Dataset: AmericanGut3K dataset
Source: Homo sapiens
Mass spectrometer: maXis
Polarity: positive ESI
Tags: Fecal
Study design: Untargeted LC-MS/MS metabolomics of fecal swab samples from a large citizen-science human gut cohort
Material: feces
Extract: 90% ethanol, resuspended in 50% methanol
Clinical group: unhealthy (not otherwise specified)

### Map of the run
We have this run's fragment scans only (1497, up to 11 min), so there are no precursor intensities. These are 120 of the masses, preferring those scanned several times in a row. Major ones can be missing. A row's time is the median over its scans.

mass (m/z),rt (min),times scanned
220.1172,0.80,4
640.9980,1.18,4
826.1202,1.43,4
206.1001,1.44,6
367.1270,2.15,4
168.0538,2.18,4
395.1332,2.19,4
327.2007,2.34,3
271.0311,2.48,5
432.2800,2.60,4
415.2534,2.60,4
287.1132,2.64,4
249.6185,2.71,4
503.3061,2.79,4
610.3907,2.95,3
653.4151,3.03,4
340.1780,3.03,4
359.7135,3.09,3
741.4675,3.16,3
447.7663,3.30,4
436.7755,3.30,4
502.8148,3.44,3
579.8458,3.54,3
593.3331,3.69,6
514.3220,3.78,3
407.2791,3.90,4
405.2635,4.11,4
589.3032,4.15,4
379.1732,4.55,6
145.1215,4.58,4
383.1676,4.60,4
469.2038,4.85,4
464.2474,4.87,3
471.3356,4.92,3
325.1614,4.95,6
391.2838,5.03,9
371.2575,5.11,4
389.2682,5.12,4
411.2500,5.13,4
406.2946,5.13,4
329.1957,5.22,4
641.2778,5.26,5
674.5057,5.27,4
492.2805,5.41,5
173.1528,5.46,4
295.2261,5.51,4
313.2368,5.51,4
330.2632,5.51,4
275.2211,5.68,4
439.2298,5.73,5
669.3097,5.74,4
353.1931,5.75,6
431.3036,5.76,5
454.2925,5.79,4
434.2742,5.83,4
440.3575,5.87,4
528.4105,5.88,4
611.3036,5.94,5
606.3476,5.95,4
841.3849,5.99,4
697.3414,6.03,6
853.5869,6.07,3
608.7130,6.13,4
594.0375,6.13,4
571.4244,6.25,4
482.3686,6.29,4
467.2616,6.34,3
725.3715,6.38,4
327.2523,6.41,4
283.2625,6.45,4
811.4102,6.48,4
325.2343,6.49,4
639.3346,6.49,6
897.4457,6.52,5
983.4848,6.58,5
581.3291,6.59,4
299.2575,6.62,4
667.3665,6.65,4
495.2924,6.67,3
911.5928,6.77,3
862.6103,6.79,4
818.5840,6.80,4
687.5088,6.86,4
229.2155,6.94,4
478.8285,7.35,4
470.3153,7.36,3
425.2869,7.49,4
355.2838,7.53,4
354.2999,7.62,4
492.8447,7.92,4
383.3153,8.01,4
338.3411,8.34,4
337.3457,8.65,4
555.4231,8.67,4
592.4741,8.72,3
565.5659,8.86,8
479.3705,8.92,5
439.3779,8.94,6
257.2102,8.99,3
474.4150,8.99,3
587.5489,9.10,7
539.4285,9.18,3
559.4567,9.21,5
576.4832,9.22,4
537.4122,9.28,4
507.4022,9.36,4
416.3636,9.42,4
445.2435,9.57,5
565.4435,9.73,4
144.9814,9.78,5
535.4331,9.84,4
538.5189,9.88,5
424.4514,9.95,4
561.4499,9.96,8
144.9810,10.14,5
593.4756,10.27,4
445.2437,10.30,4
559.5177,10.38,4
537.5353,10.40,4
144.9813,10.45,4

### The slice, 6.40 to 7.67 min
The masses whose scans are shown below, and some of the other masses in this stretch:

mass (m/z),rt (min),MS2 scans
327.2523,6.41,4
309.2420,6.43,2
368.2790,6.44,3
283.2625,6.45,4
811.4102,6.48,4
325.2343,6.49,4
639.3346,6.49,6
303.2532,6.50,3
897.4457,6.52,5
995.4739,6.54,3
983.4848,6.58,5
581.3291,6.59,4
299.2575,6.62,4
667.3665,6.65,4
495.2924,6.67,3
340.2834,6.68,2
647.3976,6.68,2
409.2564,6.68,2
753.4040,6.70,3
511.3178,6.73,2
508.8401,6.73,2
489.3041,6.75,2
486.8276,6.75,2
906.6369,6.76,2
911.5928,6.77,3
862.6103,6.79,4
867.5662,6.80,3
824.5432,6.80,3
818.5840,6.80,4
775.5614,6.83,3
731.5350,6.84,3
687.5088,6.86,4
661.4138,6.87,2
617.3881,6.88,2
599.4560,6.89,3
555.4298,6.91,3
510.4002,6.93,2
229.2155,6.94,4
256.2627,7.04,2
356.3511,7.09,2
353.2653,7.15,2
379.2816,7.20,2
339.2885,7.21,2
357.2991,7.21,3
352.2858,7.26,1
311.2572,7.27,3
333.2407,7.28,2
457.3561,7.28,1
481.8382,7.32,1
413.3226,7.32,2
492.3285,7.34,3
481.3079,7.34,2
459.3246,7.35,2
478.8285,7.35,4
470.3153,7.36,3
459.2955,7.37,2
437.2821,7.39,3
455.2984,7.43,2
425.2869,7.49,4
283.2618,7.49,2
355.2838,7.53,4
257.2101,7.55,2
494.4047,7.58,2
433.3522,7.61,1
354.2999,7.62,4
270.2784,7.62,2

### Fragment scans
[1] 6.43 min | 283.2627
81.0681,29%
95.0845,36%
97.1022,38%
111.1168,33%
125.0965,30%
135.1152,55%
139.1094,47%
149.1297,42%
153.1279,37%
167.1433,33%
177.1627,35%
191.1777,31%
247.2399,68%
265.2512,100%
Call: Losses from the precursor: H2O to 265.2512, 2 H2O to 247.2399. Ion formula C18H35O2+; adduct and structure open. This scan alone may not settle the call.

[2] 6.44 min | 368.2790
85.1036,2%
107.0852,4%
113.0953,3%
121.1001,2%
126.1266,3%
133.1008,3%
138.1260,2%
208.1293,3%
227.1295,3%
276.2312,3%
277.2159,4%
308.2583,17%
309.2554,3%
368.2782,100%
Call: Losses from the precursor: C2H4O2 to 308.2583, C3H9NO2 to 277.2159. Best ion formula, uncertain: C21H38NO4+. Estimated probability 0.81.

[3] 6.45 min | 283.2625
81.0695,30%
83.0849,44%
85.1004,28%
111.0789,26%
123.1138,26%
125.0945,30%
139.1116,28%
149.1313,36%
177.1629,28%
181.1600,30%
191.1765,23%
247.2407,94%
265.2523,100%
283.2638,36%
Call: Ion formula C18H35O2+; adduct and structure open. Estimated probability 1.00.

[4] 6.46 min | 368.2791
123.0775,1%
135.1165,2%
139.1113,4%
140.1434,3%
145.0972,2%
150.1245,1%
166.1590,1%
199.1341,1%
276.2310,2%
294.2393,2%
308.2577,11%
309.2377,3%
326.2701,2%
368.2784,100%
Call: Ion formula C21H38NO4+; adduct and structure open. Estimated probability 0.99.

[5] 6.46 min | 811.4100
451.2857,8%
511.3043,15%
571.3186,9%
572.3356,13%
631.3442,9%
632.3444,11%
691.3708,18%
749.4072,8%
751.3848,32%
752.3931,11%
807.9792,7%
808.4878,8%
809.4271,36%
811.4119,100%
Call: Losses from the precursor: C2H4O2 to 751.3848, C6H12O6 to 631.3442. Best ion formula, uncertain: C41H63O16+. This scan alone may not settle the call. Estimated probability 0.78.
Ranked candidates for C41H62O16 [M+H]+: CCOCC1C2(C)CCC3C(C)(C(OC(C)=O)C(OC(C)=O)C4(C)C3(O)CC(C)C3OC34C(=O)OC)C2C(OC(C)=O)C(OC(C)=O)C1(COC)C(C)OC(C)=O, p=8% | CCOCC1(C(C)OC(C)=O)C(OC(C)=O)C(OC(C)=O)C2C(C)(CCC3C2(C)C(OC(C)=O)C(OC(C)=O)C2(C)C3(O)CC(C)C3OC32C(=O)OC)C1COC, p=7% | something else, p=85%

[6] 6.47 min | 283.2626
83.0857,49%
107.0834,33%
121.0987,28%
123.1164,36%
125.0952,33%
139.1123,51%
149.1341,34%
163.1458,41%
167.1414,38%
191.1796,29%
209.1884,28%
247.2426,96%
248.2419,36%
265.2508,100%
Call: Ion formula C18H35O2+; adduct and structure open. Estimated probability 1.00.

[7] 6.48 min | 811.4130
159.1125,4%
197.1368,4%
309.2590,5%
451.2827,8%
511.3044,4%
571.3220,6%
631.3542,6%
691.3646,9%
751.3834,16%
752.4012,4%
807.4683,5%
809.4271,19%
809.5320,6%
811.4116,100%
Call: Best ion formula, uncertain: C39H64NaO16+. This scan alone may not settle the call. Estimated probability 0.78.

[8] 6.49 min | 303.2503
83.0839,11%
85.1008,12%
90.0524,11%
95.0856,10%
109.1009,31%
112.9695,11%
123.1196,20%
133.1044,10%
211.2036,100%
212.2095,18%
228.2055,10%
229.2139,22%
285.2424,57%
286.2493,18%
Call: Fragments with one fitting formula: 95.0856 C7H11+, 85.1008 C6H13+. No confident formula. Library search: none.

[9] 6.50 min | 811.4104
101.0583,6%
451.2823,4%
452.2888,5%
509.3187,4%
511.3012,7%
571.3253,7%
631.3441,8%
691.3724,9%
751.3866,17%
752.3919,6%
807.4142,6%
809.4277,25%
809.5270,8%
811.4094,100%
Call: Losses from the precursor: C2H4O2 to 751.3866, C6H12O6 to 631.3441. Best ion formula, uncertain: C39H64NaO16+.

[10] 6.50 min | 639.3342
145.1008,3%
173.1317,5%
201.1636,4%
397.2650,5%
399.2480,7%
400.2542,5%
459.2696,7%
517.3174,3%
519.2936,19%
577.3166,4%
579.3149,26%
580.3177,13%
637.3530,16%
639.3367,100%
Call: Losses from the precursor: C2H4O2 to 579.3149, C6H12O6 to 459.2696. Best ion formula, uncertain: C31H52NaO12+. Estimated probability 0.55.

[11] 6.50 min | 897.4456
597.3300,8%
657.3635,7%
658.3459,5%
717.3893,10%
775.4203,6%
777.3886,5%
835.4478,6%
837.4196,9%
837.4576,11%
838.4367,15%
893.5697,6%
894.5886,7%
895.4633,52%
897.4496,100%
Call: Losses from the precursor: C2H4O2 to 837.4196. Best ion formula, uncertain: C43H70NaO18+. This scan alone may not settle the call.

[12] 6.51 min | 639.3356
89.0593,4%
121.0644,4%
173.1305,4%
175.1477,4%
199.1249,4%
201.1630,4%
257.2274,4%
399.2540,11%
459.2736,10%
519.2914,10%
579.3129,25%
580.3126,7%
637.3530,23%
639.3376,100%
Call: Losses from the precursor: C2H4O2 to 579.3129, C6H12O6 to 459.2736. Best ion formula, uncertain: C31H52NaO12+. This scan alone may not settle the call. Estimated probability 0.79.

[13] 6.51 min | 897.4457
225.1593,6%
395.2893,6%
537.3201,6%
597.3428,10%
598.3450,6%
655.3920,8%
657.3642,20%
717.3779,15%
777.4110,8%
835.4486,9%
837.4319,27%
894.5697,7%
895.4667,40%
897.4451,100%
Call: Losses from the precursor: C6H12O6 to 717.3779. Best ion formula, uncertain: C43H70NaO18+. This scan alone may not settle the call.

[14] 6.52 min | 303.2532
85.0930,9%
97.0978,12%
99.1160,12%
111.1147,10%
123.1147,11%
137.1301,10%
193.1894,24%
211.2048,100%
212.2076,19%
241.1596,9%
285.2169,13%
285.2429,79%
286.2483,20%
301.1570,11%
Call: Losses from the precursor: H2O to 285.2429. Best ion formula, uncertain: C17H35O4+. The call may need more than this one scan. Estimated probability 0.58.

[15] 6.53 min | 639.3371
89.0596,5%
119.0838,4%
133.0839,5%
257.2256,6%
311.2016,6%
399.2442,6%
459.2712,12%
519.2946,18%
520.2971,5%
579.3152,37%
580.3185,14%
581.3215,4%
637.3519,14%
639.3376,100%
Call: Losses from the precursor: C2H4O2 to 579.3152, C6H12O6 to 459.2712. Best ion formula, uncertain: C31H52NaO12+. This scan alone may not settle the call. Estimated probability 0.77.

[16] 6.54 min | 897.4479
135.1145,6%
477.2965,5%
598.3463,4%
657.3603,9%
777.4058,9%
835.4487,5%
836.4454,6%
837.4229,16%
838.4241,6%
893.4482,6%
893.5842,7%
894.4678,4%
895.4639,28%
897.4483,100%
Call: Losses from the precursor: C2H4O2 to 837.4229. Best ion formula, uncertain: C43H70NaO18+. This scan alone may not settle the call.

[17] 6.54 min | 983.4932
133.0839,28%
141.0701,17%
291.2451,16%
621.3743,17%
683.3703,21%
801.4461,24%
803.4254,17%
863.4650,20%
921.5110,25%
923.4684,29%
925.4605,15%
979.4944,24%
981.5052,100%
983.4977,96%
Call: Losses from the precursor: C2H4O2 to 923.4684, C6H12O6 to 803.4254. Fragments with one fitting formula: 141.0701 C11H9+. No confident formula. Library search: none.

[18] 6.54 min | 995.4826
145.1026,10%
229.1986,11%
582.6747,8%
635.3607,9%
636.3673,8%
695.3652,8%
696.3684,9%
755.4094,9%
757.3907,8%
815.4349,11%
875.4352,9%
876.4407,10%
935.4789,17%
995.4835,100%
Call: Best ion formula, uncertain: C48H76NaO20+. This scan alone may not settle the call. Estimated probability 0.74.

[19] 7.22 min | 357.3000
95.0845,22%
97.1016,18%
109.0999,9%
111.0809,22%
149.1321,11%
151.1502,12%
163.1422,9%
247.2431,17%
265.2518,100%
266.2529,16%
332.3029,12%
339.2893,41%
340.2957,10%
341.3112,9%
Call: Ion formula C21H41O4+; adduct and structure open. Estimated probability 1.00.

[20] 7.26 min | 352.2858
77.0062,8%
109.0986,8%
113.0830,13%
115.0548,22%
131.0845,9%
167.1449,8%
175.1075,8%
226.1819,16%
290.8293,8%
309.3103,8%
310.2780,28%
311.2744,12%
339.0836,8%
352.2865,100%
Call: Fragments with one fitting formula: 131.0845 C10H11+, 115.0548 C9H7+. No confident formula. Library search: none.

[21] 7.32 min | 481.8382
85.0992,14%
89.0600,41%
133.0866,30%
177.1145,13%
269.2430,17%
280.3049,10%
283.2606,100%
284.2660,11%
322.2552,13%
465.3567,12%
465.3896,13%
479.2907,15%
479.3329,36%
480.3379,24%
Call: Fragments with one fitting formula: 133.0866 C6H13O3+, 89.0600 C4H9O2+. No confident formula. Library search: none.

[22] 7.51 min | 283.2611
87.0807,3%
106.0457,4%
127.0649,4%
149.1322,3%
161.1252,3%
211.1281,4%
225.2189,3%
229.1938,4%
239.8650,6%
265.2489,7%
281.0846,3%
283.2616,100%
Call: Losses from the precursor: H2O to 265.2489. Best ion formula, uncertain: C18H35O2+. This scan alone may not settle the call.

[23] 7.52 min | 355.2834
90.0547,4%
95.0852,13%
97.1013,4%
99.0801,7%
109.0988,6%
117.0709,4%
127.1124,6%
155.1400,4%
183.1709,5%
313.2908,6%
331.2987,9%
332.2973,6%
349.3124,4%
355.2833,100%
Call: Fragments with one fitting formula: 127.1124 C8H15O+, 97.1013 C7H13+, 95.0852 C7H11+, 90.0547 C3H8NO2+. No confident formula. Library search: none.

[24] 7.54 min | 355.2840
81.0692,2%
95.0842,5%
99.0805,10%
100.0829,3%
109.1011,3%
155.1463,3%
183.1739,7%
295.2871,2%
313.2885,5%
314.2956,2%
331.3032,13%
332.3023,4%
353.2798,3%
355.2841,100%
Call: Best ion formula, uncertain: C21H39O4+.

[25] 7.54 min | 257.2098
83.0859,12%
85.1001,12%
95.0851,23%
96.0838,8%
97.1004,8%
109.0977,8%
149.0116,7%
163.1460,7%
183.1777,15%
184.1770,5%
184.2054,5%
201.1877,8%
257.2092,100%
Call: Ion formula C15H29O3+; adduct and structure open. This scan alone may not settle the call.

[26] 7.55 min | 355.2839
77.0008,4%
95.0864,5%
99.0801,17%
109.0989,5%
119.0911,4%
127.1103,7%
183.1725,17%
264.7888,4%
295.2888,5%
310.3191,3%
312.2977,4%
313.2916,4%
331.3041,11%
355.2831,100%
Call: Best ion formula, uncertain: C21H39O4+.

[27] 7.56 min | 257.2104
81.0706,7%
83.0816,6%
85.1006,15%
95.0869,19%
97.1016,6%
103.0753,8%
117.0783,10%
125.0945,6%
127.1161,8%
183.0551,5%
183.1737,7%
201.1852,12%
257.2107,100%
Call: C15H29O3+; most likely C15H28O3 as [M+H]+. No structure assigned. Estimated probability 0.85.

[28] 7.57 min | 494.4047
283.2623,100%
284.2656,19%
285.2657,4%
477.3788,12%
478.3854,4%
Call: Losses from the precursor: NH3 to 477.3788. Ion formula C26H56NO7+; adduct and structure open. Much of the strong signal is not assigned to this ion.

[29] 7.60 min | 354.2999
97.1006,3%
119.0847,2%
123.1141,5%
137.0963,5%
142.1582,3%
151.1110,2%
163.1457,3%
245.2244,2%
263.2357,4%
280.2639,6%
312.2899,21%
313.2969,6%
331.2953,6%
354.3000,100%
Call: Losses from the precursor: C2H2O to 312.2899, C3H9NO2 to 263.2357. Best ion formula, uncertain: C21H40NO3+. This scan alone may not settle the call. Estimated probability 0.79.

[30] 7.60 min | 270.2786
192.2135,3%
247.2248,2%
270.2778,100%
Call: Best ion formula, uncertain: C17H36NO+. This scan alone may not settle the call.

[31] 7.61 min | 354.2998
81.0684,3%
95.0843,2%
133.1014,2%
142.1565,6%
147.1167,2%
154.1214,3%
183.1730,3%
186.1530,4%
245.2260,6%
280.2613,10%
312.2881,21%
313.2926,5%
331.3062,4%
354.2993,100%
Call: Ion formula C21H40NO3+; adduct and structure open. Estimated probability 0.94.

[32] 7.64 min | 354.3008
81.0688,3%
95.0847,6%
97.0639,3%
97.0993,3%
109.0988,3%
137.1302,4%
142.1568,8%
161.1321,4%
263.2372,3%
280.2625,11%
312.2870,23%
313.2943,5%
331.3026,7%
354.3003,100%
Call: Losses from the precursor: C3H9NO2 to 263.2372. Best ion formula, uncertain: C21H40NO3+. Estimated probability 0.88.

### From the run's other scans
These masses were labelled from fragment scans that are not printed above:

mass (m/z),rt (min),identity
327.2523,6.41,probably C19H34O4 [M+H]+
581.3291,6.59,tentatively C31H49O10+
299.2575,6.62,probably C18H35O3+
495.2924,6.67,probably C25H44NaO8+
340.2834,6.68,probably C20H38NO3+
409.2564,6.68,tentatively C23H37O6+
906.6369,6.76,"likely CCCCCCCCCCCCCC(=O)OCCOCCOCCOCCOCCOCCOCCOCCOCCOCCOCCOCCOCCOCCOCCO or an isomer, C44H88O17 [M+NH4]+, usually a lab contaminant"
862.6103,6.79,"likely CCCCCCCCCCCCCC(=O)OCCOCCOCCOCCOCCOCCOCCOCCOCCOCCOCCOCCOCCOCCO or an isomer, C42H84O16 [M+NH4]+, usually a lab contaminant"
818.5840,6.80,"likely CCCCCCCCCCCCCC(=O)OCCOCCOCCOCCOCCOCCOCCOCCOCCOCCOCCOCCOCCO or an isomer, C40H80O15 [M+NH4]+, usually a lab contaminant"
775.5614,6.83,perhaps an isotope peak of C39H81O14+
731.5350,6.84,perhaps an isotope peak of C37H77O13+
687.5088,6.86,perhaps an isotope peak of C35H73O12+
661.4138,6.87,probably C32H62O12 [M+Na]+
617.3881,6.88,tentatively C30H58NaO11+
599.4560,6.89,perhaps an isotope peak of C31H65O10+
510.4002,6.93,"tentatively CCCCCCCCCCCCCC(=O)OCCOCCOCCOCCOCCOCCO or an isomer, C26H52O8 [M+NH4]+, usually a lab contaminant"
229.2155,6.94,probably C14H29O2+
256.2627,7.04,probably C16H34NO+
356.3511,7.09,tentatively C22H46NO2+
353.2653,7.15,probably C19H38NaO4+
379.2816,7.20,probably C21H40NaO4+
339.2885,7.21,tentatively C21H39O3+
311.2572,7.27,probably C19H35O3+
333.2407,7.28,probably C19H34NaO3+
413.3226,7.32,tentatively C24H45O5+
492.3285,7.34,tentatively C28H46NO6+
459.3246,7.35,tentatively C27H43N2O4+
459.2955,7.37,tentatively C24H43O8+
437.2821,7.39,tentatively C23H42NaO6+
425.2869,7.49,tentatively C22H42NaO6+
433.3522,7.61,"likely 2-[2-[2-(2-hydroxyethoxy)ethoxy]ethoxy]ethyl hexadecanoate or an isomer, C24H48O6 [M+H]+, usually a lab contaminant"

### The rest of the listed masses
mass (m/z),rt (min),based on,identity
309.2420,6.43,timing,probably [M+H-H2O]+ of the molecule that gives 327.2523 (C19H34O4)
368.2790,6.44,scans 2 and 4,tentatively C21H38NO4+
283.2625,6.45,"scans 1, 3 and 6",probably C18H35O2+
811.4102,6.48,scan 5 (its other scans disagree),tentatively C41H63O16+
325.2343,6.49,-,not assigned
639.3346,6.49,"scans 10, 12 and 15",tentatively C31H52NaO12+
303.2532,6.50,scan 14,tentatively C17H35O4+
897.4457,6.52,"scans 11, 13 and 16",tentatively C43H70NaO18+
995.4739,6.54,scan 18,tentatively C48H76NaO20+
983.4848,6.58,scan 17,not assigned
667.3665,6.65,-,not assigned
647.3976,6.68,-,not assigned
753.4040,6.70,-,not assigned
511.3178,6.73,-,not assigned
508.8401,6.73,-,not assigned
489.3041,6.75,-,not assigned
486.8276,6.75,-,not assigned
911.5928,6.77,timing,"probably [M+Na]+ of the molecule that gives 906.6369 (C44H88O17), usually a lab contaminant"
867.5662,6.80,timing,"probably [M+Na]+ of the molecule that gives 862.6103 (C42H84O16), usually a lab contaminant"
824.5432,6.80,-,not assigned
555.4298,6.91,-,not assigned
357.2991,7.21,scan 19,C21H41O4+
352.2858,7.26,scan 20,not assigned
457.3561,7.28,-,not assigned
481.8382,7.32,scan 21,not assigned
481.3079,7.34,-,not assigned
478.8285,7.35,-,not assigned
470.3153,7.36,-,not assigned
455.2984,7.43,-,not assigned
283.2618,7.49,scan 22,tentatively C18H35O2+
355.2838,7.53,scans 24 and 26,tentatively C21H39O4+
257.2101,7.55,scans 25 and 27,probably C15H28O3 [M+H]+
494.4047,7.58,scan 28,probably C26H56NO7+ (the spectrum may be mixed)
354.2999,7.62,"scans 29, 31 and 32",tentatively C21H40NO3+
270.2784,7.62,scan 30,tentatively C17H36NO+

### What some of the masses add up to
- At 6.41 min, 2 masses probably come from one molecule, C19H34O4: 327.2523 [M+H]+ and 309.2420 [M+H-H2O]+.
- At 6.76 min, 2 masses probably come from one molecule, likely CCCCCCCCCCCCCC(=O)OCCOCCOCCOCCOCCOCCOCCOCCOCCOCCOCCOCCOCCOCCOCCO or an isomer (C44H88O17), usually a lab contaminant: 906.6369 [M+NH4]+ and 911.5928 [M+Na]+.
- At 6.79 min, 2 masses probably come from one molecule, likely CCCCCCCCCCCCCC(=O)OCCOCCOCCOCCOCCOCCOCCOCCOCCOCCOCCOCCOCCOCCO or an isomer (C42H84O16), usually a lab contaminant: 862.6103 [M+NH4]+ and 867.5662 [M+Na]+.